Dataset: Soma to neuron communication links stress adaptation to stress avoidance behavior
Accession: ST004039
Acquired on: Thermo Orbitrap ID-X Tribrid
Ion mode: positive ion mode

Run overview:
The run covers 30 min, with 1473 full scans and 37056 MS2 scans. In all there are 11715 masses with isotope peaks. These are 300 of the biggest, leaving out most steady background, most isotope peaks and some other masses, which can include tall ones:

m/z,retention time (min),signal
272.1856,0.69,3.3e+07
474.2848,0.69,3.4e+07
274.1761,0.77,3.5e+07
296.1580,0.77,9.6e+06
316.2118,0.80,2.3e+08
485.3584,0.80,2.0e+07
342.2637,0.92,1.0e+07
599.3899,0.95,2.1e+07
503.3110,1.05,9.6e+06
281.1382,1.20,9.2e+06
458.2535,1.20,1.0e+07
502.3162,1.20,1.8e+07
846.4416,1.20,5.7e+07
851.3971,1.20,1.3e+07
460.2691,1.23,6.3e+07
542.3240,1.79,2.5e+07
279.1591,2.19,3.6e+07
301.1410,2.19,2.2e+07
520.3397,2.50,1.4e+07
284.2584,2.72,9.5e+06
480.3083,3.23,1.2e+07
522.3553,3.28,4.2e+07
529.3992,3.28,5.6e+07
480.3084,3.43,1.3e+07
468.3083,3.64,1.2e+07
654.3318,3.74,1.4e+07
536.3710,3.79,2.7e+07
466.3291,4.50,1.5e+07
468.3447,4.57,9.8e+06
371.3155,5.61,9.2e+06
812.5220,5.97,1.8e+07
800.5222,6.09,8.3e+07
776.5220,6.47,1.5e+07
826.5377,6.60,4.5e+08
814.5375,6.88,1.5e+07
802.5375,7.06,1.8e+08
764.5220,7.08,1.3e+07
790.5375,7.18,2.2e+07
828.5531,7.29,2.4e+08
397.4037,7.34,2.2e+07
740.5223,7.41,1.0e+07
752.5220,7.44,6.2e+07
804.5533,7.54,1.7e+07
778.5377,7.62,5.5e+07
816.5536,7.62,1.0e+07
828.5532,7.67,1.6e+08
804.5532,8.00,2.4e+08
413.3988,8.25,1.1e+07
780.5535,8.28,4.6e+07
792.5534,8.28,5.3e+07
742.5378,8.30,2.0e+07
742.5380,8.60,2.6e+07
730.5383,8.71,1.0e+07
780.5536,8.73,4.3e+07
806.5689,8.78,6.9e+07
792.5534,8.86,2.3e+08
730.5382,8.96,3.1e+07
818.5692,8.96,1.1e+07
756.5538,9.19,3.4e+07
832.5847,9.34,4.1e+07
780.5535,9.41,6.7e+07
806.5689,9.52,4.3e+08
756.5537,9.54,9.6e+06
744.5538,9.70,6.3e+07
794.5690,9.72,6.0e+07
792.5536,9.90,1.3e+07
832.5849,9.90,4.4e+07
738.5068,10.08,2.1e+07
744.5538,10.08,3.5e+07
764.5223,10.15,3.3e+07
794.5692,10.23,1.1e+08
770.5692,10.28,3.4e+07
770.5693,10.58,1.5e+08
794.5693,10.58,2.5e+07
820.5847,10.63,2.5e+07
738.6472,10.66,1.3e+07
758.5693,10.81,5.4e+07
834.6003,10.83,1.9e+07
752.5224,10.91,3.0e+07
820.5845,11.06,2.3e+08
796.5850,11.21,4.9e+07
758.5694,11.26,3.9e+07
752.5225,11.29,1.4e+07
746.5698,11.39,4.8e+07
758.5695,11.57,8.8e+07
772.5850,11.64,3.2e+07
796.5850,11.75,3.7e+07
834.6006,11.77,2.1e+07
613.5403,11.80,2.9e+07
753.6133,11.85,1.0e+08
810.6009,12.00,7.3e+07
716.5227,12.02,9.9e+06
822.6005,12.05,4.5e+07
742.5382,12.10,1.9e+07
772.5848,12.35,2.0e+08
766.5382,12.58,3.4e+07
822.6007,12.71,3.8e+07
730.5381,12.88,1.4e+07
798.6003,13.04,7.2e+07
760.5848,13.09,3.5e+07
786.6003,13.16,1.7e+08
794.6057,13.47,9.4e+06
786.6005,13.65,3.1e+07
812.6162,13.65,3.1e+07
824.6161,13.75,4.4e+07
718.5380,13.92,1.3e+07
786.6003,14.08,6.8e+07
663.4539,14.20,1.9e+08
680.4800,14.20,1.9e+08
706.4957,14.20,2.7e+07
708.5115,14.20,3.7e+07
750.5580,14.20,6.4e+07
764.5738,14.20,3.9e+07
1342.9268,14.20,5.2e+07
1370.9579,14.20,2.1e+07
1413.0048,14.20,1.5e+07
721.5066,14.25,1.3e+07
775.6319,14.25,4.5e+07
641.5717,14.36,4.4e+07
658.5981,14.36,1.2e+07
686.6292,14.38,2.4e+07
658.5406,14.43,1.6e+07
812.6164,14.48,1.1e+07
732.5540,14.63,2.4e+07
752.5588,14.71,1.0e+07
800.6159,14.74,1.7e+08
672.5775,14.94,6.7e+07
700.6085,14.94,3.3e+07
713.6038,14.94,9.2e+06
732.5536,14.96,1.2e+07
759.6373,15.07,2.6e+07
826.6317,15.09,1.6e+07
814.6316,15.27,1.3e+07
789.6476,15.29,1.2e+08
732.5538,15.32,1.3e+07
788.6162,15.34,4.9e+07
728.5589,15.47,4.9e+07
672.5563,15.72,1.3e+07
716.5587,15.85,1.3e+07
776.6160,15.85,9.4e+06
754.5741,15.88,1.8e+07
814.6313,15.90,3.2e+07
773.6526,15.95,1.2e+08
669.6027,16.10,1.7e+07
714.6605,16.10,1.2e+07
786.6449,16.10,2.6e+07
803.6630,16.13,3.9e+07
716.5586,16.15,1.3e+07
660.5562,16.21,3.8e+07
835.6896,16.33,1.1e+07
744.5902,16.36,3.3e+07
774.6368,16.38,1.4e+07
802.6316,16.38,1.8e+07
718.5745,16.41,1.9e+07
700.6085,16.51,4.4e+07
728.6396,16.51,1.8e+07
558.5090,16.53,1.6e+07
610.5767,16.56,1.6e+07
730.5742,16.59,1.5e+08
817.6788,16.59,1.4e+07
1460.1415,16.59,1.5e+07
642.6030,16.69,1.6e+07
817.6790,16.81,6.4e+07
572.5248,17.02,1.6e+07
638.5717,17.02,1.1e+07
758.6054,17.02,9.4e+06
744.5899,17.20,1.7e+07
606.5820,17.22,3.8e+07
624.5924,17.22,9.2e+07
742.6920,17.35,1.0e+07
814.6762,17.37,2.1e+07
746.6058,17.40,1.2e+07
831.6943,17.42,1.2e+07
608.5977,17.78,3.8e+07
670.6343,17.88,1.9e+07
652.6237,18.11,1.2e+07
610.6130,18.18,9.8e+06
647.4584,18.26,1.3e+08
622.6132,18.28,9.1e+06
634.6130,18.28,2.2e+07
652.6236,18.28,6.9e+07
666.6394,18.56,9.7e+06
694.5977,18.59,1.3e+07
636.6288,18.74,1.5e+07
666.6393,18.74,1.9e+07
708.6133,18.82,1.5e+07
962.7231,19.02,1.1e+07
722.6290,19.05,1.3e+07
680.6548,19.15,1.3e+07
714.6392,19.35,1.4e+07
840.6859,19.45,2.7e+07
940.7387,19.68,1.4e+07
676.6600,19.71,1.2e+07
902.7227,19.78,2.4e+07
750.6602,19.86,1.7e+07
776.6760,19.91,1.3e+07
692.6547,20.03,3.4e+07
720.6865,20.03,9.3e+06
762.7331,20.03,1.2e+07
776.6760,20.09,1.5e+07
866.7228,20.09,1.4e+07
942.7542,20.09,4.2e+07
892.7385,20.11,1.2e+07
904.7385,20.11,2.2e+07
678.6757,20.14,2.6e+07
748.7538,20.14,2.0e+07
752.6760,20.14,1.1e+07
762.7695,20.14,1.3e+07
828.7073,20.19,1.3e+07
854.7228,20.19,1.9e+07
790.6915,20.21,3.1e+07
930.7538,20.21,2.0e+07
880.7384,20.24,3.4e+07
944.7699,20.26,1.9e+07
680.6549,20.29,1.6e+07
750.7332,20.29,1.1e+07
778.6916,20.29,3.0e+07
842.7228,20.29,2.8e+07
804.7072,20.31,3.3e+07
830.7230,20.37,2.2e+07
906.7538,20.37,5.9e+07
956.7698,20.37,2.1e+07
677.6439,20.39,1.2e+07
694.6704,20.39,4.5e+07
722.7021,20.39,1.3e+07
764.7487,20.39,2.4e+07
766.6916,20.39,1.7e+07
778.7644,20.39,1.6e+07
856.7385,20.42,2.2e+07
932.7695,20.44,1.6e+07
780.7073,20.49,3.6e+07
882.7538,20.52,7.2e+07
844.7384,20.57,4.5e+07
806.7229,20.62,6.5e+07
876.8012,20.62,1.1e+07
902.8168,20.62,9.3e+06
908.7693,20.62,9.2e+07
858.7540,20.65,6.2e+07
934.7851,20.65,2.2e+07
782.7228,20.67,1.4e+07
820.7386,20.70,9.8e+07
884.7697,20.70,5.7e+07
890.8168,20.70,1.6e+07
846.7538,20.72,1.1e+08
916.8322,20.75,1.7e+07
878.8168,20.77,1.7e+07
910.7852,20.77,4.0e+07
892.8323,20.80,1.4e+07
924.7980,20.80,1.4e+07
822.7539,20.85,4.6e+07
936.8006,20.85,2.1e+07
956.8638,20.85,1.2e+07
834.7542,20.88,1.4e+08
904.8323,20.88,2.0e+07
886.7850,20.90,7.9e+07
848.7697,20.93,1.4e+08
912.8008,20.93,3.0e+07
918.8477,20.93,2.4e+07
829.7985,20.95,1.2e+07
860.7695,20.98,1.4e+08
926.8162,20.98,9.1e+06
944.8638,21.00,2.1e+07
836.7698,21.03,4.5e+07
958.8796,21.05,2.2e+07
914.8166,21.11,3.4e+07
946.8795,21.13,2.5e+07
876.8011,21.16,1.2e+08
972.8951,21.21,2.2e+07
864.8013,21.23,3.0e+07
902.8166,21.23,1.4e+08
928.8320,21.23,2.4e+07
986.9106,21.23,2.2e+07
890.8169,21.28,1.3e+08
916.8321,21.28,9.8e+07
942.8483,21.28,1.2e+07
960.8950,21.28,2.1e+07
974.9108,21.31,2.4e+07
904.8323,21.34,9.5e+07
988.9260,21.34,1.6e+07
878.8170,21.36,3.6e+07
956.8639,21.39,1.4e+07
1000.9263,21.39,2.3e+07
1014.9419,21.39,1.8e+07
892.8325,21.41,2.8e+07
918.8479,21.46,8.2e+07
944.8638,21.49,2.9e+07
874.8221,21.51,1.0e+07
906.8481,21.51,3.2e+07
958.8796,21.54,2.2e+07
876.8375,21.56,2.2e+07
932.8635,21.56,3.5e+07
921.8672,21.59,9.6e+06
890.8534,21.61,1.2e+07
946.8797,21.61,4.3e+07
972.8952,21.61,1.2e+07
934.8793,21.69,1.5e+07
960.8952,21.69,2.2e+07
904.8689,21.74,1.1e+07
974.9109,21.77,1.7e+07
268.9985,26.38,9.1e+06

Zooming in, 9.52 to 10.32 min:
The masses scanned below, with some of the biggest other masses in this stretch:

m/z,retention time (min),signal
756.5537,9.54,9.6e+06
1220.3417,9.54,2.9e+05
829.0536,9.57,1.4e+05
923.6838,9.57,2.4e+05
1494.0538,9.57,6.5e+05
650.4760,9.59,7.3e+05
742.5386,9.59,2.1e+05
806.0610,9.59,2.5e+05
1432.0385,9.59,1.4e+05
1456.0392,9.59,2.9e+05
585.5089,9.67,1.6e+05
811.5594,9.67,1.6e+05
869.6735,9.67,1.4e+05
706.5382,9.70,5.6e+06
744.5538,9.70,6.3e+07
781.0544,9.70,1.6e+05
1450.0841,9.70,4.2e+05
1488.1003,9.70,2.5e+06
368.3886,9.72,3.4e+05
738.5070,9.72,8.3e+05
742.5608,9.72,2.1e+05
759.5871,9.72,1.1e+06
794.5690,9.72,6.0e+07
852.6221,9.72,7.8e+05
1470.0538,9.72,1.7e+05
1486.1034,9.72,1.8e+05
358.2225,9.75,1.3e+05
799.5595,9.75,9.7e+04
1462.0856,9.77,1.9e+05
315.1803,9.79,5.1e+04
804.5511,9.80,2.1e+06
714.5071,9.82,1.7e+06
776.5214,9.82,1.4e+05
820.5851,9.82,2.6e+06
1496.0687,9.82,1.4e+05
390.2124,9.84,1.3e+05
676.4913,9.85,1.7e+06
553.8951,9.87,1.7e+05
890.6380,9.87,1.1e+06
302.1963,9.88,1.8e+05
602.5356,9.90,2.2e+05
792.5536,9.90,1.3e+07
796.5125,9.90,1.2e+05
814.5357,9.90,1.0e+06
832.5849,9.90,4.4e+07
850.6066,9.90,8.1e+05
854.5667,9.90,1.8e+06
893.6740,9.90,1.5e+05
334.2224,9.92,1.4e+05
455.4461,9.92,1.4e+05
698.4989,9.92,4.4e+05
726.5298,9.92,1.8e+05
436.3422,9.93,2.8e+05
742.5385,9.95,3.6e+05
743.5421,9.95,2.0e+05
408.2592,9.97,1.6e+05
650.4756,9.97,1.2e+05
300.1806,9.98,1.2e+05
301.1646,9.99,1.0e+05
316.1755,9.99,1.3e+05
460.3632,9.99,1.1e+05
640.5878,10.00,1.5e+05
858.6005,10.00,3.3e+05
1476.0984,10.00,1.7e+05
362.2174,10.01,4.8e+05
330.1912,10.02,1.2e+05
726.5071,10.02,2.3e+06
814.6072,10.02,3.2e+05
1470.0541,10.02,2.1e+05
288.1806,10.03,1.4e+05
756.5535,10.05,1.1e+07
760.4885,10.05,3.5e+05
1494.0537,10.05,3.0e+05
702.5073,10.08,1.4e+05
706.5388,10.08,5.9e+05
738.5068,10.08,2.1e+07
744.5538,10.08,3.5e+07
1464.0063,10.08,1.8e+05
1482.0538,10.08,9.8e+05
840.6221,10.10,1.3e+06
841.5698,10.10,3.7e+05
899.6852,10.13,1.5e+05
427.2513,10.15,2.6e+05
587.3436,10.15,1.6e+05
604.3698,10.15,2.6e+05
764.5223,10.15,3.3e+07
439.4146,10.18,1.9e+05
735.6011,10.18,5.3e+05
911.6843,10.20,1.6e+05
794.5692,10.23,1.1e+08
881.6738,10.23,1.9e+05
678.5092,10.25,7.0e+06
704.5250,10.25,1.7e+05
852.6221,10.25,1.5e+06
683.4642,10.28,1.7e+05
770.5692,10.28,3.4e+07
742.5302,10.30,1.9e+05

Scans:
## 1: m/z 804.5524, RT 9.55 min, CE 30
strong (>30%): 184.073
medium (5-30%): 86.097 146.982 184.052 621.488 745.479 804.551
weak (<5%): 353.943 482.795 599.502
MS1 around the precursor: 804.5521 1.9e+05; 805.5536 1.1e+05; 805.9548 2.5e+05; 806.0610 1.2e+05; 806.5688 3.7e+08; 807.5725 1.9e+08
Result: Lipid PC 38:7 (C46H78NO8P, [M+H]+); chains and positions are not fixed.
Fragment ions: 804.551: C46H79NO8P+ precursor; 745.479: C43H70O8P+ (loss of C3H9N); 621.488: C41H65O4+; 599.502: C39H67O4+; 184.073: C5H15NO4P+; 86.097: C5H12N+

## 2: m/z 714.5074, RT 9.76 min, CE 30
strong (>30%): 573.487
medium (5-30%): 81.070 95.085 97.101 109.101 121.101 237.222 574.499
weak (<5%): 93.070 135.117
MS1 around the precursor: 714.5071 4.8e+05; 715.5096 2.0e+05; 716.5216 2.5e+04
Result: [M+H]+ of PE 34:3, C39H72NO8P (rule-based lipid annotation). Only the total of carbons and double bonds is known.
Fragment ions: 573.487: C37H65O4+; 237.222: C16H29O+; 135.117: C10H15+; 121.101: C9H13+; 109.101: C8H13+; 97.101: C7H13+; 95.085: C7H11+; 93.070: C7H9+; 81.070: C6H9+

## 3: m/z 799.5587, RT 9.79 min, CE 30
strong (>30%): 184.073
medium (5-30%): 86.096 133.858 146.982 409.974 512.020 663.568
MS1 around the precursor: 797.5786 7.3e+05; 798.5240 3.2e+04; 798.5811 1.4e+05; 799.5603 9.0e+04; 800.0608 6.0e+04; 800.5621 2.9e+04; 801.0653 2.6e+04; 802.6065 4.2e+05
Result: Ion formula probably C43H80N2O9P+.
Fragment ions: 184.073: C5H15NO4P+; 86.096: C5H12N+

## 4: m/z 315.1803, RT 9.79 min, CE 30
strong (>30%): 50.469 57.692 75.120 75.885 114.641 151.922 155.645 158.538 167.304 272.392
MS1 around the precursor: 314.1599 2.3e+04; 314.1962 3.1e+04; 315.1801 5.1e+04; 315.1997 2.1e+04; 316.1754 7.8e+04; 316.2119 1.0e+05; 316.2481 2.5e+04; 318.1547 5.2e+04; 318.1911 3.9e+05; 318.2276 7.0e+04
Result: Ion formula probably C16H27O6+. Another ion of the same compound would help confirm this. Some main peaks are unassigned, so the spectrum may be mixed.

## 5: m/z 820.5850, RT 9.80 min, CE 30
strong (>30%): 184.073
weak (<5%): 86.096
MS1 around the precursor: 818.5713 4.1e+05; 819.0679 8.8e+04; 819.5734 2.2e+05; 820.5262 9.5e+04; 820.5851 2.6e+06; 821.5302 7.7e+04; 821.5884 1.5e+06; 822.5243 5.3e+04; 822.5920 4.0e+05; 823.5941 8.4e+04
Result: C47H83NO8P+; most likely C47H82NO8P as [M+H]+. No structure assigned. Class: Glycerophospholipids.
Fragment ions: 184.073: C5H15NO4P+

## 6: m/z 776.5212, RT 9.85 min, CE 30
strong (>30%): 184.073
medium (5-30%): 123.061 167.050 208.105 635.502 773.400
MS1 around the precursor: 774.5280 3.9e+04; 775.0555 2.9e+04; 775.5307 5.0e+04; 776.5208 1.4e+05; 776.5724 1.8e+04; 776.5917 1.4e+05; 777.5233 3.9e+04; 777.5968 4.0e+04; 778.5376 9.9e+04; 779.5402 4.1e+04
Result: Ion formula C42H76NNaO8P+; adduct and structure open. Class: Glycerophospholipids. Another ion of the same compound would help confirm this.

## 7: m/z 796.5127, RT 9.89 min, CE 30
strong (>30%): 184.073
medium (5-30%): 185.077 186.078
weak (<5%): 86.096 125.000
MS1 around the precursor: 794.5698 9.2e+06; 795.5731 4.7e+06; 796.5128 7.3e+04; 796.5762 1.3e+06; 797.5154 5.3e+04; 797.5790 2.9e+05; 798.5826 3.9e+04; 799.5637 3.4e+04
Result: Ion formula C43H75NO10P+; adduct and structure open. Class: Glycerophospholipids.
Possible structures for C43H75NO10P [M]+ (probability): 0.06 CCCc1cc(C)c(CCCCCCCCC(=O)OCC(COP(=O)(O)OCC[N+](C)(C)C)OC(=O)CCCCCCCCc2oc(CCC)c(C)c2C)o1 (in silico); 0.05 CCCc1cc(C)c(CCCCCCCCC(=O)OC(COC(=O)CCCCCCCCc2oc(CCC)c(C)c2C)COP(=O)(O)OCC[N+](C)(C)C)o1 (in silico); 0.89 something else
Fragment ions: 184.073: C5H15NO4P+

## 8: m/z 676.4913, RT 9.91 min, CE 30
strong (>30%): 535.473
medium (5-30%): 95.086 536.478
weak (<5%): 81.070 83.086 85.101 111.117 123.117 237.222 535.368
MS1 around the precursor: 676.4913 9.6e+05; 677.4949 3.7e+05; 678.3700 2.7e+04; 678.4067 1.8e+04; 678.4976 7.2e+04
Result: PE 31:1, C36H70NO8P, [M+H]+; phosphatidylethanolamine by its class-specific fragments.
Fragment ions: 535.473: C34H63O4+; 123.117: C9H15+; 111.117: C8H15+; 95.086: C7H11+

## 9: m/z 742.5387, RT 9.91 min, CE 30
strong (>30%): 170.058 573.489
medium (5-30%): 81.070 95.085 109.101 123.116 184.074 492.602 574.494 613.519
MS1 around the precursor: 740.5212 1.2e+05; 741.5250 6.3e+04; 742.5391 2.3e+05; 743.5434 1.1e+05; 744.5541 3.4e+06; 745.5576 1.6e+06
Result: C41H77NO8P+; most likely C41H76NO8P as [M+H]+. No structure assigned. Class: Glycerophospholipids.
Fragment ions: 613.519: C40H69O4+; 184.074: C5H15NO4P+; 170.058: C4H13NO4P+; 123.116: C9H15+; 109.101: C8H13+; 95.085: C7H11+; 81.070: C6H9+

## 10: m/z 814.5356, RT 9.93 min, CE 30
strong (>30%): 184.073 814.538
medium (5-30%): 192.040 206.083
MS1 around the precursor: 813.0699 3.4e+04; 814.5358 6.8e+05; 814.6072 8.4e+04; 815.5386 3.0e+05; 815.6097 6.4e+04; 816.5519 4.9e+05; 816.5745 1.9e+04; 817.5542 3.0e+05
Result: Ion formula C45H78NNaO8P+; adduct and structure open. Class: Glycerophospholipids. Another ion of the same compound would help confirm this.
Fragment ions: 814.538: C45H78NNaO8P+ precursor; 192.040: C4H12NNaO4P+

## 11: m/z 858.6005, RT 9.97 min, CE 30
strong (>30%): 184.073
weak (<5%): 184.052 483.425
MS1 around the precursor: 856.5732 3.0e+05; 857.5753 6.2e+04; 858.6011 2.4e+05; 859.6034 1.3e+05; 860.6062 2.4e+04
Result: [M+H]+ of PC 42:8, C50H84NO8P (rule-based lipid annotation).
Fragment ions: 184.073: C5H15NO4P+

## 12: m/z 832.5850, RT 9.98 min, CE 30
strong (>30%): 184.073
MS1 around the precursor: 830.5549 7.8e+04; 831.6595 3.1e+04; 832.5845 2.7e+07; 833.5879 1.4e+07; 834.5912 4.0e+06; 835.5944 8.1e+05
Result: C48H83NO8P+; most likely C48H82NO8P as [M+H]+. No structure assigned. Class: Glycerophospholipids.
Fragment ions: 184.073: C5H15NO4P+

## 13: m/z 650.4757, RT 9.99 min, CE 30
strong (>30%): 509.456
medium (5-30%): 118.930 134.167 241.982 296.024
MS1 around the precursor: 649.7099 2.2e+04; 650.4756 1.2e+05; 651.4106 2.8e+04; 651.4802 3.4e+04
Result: PE 29:0, C34H68NO8P, [M+H]+; phosphatidylethanolamine by its class-specific fragments.
Fragment ions: 509.456: C32H61O4+

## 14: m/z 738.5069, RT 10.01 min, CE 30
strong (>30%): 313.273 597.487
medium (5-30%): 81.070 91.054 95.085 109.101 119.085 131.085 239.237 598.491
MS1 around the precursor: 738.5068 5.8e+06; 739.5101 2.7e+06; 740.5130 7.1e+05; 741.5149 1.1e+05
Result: Lipid: PE 36:5 (C41H72NO8P, [M+H]+).
Fragment ions: 597.487: C39H65O4+; 313.273: C19H37O3+; 239.237: C16H31O+; 131.085: C10H11+; 119.085: C9H11+; 109.101: C8H13+; 95.085: C7H11+; 91.054: C7H7+; 81.070: C6H9+

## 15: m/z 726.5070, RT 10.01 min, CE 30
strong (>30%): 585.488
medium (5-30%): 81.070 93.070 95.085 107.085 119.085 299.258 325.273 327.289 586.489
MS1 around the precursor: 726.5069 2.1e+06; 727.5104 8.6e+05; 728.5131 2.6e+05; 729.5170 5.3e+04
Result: Fragments are those of a phosphatidylethanolamine. Mass fits PE 35:4, C40H72NO8P, as [M+H]+.
Fragment ions: 585.488: C38H65O4+; 327.289: C20H39O3+; 325.273: C20H37O3+; 299.258: C18H35O3+; 119.085: C9H11+; 107.085: C8H11+; 95.085: C7H11+; 93.070: C7H9+; 81.070: C6H9+

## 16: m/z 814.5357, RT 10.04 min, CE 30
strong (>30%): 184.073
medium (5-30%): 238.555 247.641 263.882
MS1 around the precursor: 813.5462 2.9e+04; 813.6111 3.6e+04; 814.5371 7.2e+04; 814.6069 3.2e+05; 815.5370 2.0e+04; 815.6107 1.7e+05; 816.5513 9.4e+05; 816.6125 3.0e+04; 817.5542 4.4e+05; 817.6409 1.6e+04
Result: Ion formula C45H78NNaO8P+; adduct and structure open. Class: Glycerophospholipids. Another ion of the same compound would help confirm this. The spectrum may be mixed.

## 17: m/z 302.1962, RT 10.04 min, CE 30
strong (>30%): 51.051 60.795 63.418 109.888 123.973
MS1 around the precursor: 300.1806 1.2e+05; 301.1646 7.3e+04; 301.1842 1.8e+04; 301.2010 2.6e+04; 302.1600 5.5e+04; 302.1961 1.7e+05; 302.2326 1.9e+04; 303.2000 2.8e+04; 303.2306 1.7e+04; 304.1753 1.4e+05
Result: Ion formula probably C15H28NO5+. A better scan would help confirm this. Some main peaks are unassigned, so the spectrum may be mixed.

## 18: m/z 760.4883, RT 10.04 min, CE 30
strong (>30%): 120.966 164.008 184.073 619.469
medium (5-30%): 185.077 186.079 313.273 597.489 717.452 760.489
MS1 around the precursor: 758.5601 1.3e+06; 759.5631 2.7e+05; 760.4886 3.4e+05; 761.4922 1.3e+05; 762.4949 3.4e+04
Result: Elutes with scan 14, and the two masses fit one molecule, C41H72NO8P, as [M+H]+ there and [M+Na]+ here. So this ion is probably C41H72NNaO8P+.
Fragment ions: 760.489: C41H72NNaO8P+ precursor; 313.273: C19H37O3+; 164.008: C2H8NNaO4P+

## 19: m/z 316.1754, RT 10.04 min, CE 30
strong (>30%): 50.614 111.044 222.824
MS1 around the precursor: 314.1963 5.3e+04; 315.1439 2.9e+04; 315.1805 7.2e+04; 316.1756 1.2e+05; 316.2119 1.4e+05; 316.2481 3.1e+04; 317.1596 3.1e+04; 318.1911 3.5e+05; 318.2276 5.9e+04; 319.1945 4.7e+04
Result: Ion formula probably C15H26NO6+. A better scan would help confirm this. Some main peaks are unassigned, so the spectrum may be mixed. The spectrum may be mixed.

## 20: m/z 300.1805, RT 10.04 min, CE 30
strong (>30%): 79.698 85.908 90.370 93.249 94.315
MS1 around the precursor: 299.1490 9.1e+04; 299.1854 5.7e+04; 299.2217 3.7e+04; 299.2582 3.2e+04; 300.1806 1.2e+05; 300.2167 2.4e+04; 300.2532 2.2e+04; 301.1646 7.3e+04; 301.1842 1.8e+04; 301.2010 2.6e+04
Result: Ion formula probably C15H26NO5+. A better scan would help confirm this. Some main peaks are unassigned, so the spectrum may be mixed.

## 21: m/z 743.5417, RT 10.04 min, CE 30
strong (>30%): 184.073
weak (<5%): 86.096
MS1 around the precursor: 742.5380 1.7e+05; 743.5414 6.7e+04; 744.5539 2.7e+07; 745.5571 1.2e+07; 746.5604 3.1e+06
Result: Ion formula C41H77NO8P+; adduct and structure open. Class: Glycerophospholipids. The selected precursor is its M+1 isotope peak.

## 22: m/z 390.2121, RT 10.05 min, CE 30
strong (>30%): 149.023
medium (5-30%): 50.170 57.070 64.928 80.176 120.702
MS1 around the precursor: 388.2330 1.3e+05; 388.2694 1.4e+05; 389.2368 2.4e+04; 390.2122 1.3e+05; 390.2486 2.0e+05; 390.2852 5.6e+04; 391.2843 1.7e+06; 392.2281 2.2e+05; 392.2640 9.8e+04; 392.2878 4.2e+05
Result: Ion formula probably C18H32NO8+. A better scan would help confirm this. The spectrum may be mixed.
Fragment ions: 149.023: C8H5O3+; 57.070: C4H9+

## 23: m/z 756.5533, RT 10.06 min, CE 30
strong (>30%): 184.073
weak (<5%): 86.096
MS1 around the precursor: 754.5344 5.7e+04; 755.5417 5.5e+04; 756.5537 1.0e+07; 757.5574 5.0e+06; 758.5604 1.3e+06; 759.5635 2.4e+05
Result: C42H79NO8P+; most likely C42H78NO8P as [M+H]+. No structure assigned. Class: Glycerophospholipids.
Fragment ions: 184.073: C5H15NO4P+

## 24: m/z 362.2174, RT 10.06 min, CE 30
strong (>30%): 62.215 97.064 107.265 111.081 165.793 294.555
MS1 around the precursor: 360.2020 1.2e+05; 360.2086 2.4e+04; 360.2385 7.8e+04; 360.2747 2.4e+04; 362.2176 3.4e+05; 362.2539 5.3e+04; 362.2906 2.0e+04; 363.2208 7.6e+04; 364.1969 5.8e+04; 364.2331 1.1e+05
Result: Ion formula probably C17H32NO7+. A better scan would help confirm this. Some main peaks are unassigned, so the spectrum may be mixed.

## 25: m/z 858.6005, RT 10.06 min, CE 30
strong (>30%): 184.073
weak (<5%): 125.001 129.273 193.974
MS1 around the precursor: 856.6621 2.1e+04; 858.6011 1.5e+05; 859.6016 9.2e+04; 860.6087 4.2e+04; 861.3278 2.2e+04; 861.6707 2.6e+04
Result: C50H85NO8P+; most likely C50H84NO8P as [M+H]+. No structure assigned. Class: Glycerophospholipids.
Fragment ions: 184.073: C5H15NO4P+

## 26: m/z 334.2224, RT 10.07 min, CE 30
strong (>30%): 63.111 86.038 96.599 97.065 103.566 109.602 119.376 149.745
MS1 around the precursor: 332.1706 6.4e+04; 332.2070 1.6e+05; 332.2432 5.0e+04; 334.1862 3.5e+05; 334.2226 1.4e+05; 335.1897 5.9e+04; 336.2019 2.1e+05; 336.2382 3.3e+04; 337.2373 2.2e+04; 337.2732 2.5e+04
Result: Ion formula C16H32NO6+; adduct and structure open. A better scan would help confirm this. Some main peaks are unassigned, so the spectrum may be mixed. The spectrum may be mixed.

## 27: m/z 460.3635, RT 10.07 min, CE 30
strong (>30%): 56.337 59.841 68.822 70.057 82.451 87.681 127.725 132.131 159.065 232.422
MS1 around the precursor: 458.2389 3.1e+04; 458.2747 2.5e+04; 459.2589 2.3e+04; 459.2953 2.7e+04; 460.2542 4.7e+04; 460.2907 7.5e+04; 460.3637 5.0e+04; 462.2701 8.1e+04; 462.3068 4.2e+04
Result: Ion formula C25H50NO6+; adduct and structure open. A better scan would help confirm this. Some main peaks are unassigned, so the spectrum may be mixed. The spectrum may be mixed.

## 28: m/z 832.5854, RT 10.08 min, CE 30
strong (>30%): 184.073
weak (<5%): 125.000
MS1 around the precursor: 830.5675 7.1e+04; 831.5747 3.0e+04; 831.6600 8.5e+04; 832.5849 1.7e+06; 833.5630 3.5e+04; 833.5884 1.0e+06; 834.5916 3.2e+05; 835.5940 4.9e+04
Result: C48H83NO8P+; most likely C48H82NO8P as [M+H]+. No structure assigned. Class: Glycerophospholipids.
Fragment ions: 184.073: C5H15NO4P+

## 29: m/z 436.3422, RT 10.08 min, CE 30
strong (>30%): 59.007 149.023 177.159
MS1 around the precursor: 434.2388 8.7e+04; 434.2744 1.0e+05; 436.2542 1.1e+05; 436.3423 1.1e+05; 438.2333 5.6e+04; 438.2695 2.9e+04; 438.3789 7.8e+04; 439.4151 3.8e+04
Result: Ion formula probably C26H46NO4+. Some main peaks are unassigned, so the spectrum may be mixed. The spectrum may be mixed.

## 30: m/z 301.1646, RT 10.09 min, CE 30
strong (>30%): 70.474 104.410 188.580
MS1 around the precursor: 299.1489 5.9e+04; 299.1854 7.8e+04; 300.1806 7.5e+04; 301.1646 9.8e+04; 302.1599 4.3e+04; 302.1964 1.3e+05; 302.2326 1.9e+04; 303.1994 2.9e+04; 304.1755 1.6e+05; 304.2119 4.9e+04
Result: Ion formula probably C15H25O6+. Another ion of the same compound would help confirm this. Some main peaks are unassigned, so the spectrum may be mixed.

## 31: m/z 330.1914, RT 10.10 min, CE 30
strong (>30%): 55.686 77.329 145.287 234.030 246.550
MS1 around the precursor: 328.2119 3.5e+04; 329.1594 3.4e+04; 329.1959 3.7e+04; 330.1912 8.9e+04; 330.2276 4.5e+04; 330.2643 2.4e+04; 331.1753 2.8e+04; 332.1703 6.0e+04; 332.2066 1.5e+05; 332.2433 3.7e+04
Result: Ion formula probably C16H28NO6+. A better scan would help confirm this. Some main peaks are unassigned, so the spectrum may be mixed.

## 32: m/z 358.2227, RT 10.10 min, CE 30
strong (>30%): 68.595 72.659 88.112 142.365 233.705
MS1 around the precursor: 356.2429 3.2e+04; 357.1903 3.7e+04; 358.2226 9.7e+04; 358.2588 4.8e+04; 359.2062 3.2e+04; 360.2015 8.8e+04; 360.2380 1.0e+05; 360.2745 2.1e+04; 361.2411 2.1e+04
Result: Ion formula probably C18H32NO6+. Another ion of the same compound would help confirm this. Some main peaks are unassigned, so the spectrum may be mixed.

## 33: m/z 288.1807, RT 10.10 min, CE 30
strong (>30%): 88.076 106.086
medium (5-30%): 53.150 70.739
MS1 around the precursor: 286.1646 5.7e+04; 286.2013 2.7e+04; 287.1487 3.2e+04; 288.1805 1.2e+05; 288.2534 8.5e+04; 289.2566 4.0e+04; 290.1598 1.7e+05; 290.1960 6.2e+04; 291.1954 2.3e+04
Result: Ion formula C14H26NO5+; adduct and structure open.
Fragment ions: 106.086: C4H12NO2+; 88.076: C4H10NO+

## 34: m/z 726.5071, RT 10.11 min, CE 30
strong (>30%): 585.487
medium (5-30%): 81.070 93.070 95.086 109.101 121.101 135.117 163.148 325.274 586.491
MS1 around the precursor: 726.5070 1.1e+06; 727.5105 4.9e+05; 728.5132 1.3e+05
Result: Fragments are those of a phosphatidylethanolamine. Mass fits PE 35:4, C40H72NO8P, as [M+H]+.
Fragment ions: 585.487: C38H65O4+; 325.274: C20H37O3+; 163.148: C12H19+; 135.117: C10H15+; 121.101: C9H13+; 109.101: C8H13+; 95.086: C7H11+; 93.070: C7H9+; 81.070: C6H9+

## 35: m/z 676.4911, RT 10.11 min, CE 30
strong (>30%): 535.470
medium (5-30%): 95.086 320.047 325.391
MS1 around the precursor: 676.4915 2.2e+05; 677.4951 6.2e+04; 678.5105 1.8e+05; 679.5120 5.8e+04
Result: Ion formula C36H71NO8P+; adduct and structure open. Class: Glycerophospholipids.
Fragment ions: 535.470: C34H63O4+; 95.086: C7H11+

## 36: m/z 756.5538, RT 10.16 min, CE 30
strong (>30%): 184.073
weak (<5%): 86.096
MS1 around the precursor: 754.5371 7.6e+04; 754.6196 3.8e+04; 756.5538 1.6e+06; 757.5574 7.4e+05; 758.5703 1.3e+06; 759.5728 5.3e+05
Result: C42H79NO8P+; most likely C42H78NO8P as [M+H]+. No structure assigned. Class: Glycerophospholipids.
Fragment ions: 184.073: C5H15NO4P+

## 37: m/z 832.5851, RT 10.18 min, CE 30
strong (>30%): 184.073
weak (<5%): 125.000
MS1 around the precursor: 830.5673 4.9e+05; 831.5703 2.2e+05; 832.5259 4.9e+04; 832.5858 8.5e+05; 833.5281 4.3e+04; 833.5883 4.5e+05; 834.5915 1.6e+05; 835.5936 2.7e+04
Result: Fragments are those of a phosphatidylcholine. Mass fits PC 40:7, C48H82NO8P, as [M+H]+.
Fragment ions: 184.073: C5H15NO4P+

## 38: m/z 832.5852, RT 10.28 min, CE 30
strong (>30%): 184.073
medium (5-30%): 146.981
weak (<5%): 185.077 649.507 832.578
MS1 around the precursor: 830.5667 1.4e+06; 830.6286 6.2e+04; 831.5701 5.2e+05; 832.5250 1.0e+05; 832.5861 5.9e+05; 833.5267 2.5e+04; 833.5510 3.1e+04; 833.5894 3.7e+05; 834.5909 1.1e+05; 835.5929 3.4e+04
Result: C48H83NO8P+; most likely C48H82NO8P as [M+H]+. No structure assigned. Class: Glycerophospholipids.
Fragment ions: 832.578: C48H83NO8P+ precursor; 184.073: C5H15NO4P+

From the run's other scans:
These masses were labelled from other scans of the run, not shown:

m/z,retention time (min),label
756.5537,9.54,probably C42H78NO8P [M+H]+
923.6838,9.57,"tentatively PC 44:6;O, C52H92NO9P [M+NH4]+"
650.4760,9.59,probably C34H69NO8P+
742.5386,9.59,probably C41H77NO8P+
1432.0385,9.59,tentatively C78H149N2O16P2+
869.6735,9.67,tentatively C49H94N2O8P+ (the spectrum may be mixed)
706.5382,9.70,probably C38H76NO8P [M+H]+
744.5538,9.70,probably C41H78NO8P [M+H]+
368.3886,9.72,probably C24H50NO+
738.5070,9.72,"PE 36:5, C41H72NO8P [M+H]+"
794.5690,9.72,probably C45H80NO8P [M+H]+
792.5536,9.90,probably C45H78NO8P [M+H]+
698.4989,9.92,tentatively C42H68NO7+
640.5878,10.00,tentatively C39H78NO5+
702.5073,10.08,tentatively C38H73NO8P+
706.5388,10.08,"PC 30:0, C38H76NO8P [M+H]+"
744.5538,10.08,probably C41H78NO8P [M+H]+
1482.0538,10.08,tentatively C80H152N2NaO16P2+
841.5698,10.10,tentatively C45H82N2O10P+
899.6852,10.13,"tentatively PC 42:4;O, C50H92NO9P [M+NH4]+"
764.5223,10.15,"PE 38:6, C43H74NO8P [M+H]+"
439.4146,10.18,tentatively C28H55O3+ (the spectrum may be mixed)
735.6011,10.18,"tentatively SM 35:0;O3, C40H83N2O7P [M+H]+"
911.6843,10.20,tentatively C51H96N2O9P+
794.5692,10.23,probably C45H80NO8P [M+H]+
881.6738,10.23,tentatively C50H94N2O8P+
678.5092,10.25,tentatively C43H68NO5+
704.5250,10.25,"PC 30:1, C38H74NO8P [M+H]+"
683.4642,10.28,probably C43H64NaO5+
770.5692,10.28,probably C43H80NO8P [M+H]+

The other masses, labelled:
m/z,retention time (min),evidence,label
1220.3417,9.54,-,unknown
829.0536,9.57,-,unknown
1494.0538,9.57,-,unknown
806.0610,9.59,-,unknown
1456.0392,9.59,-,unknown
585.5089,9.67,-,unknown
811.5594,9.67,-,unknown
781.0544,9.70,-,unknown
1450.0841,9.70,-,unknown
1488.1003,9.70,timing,probably [2M+H]+ of the molecule that gives 744.5538 (C41H78NO8P)
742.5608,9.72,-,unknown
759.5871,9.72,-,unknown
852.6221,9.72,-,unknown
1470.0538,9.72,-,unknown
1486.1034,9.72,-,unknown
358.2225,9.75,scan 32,tentatively C18H32NO6+ (the spectrum may be mixed)
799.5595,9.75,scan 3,tentatively C43H80N2O9P+
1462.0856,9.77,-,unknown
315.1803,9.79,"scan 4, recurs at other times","tentatively C16H27O6+ (the spectrum may be mixed) (perhaps background, or a peak's tail)"
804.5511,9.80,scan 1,"PC 38:7, C46H78NO8P [M+H]+"
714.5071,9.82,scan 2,"PE 34:3, C39H72NO8P [M+H]+"
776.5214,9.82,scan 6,probably C42H76NNaO8P+
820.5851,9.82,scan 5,probably C47H82NO8P [M+H]+
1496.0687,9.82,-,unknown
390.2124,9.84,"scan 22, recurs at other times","tentatively C18H32NO8+ (the spectrum may be mixed) (perhaps background, or a peak's tail)"
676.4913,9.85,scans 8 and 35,"PE 31:1, C36H70NO8P [M+H]+"
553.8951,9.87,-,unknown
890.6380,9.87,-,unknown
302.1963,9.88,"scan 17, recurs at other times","tentatively C15H28NO5+ (the spectrum may be mixed) (perhaps background, or a peak's tail)"
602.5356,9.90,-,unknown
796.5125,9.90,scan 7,C43H75NO10P+
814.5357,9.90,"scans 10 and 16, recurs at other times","probably C45H78NNaO8P+ (perhaps background, or a peak's tail)"
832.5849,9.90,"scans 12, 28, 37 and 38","PC 40:7, C48H82NO8P [M+H]+"
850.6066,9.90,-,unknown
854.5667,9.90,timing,probably [M+Na]+ of the molecule that gives 832.5849 (PC 40:7)
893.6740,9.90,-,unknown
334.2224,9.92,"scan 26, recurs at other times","probably C16H32NO6+ (the spectrum may be mixed) (perhaps background, or a peak's tail)"
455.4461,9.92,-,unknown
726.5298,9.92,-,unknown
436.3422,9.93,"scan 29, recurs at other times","tentatively C26H46NO4+ (the spectrum may be mixed) (perhaps background, or a peak's tail)"
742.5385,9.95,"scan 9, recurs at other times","probably C41H76NO8P [M+H]+ (perhaps background, or a peak's tail)"
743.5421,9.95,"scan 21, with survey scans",probably an isotope peak of 742.5385
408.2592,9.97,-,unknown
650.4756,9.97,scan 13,"PE 29:0, C34H68NO8P [M+H]+"
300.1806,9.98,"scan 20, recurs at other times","tentatively C15H26NO5+ (the spectrum may be mixed) (perhaps background, or a peak's tail)"
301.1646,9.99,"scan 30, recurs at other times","tentatively C15H25O6+ (the spectrum may be mixed) (perhaps background, or a peak's tail)"
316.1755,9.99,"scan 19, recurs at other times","tentatively C15H26NO6+ (the spectrum may be mixed) (perhaps background, or a peak's tail)"
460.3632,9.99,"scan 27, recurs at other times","probably C25H50NO6+ (the spectrum may be mixed) (perhaps background, or a peak's tail)"
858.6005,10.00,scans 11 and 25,"PC 42:8, C50H84NO8P [M+H]+"
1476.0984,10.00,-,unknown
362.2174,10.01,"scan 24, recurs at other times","tentatively C17H32NO7+ (the spectrum may be mixed) (perhaps background, or a peak's tail)"
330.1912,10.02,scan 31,tentatively C16H28NO6+ (the spectrum may be mixed)
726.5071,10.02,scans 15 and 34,"PE 35:4, C40H72NO8P [M+H]+"
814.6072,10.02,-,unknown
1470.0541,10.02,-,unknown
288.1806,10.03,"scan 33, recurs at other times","C14H26NO5+ (perhaps background, or a peak's tail)"
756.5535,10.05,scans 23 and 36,probably C42H78NO8P [M+H]+
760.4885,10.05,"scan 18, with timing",probably [M+Na]+ of the molecule that gives 738.5068 (PE 36:5)
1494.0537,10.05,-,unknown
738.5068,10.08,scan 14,"PE 36:5, C41H72NO8P [M+H]+"
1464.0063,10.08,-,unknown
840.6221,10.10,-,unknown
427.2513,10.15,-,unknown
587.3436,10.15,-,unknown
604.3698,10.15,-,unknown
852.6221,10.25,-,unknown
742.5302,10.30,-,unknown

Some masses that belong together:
- At 9.70 min, 2 masses probably come from one molecule, C41H78NO8P: 744.5538 [M+H]+ and 1488.1003 [2M+H]+.
- At 9.90 min, 2 masses probably come from one molecule, PC 40:7 (C48H82NO8P): 832.5849 [M+H]+ and 854.5667 [M+Na]+.
- At 10.08 min, 2 masses probably come from one molecule, PE 36:5 (C41H72NO8P): 738.5068 [M+H]+ and 760.4885 [M+Na]+.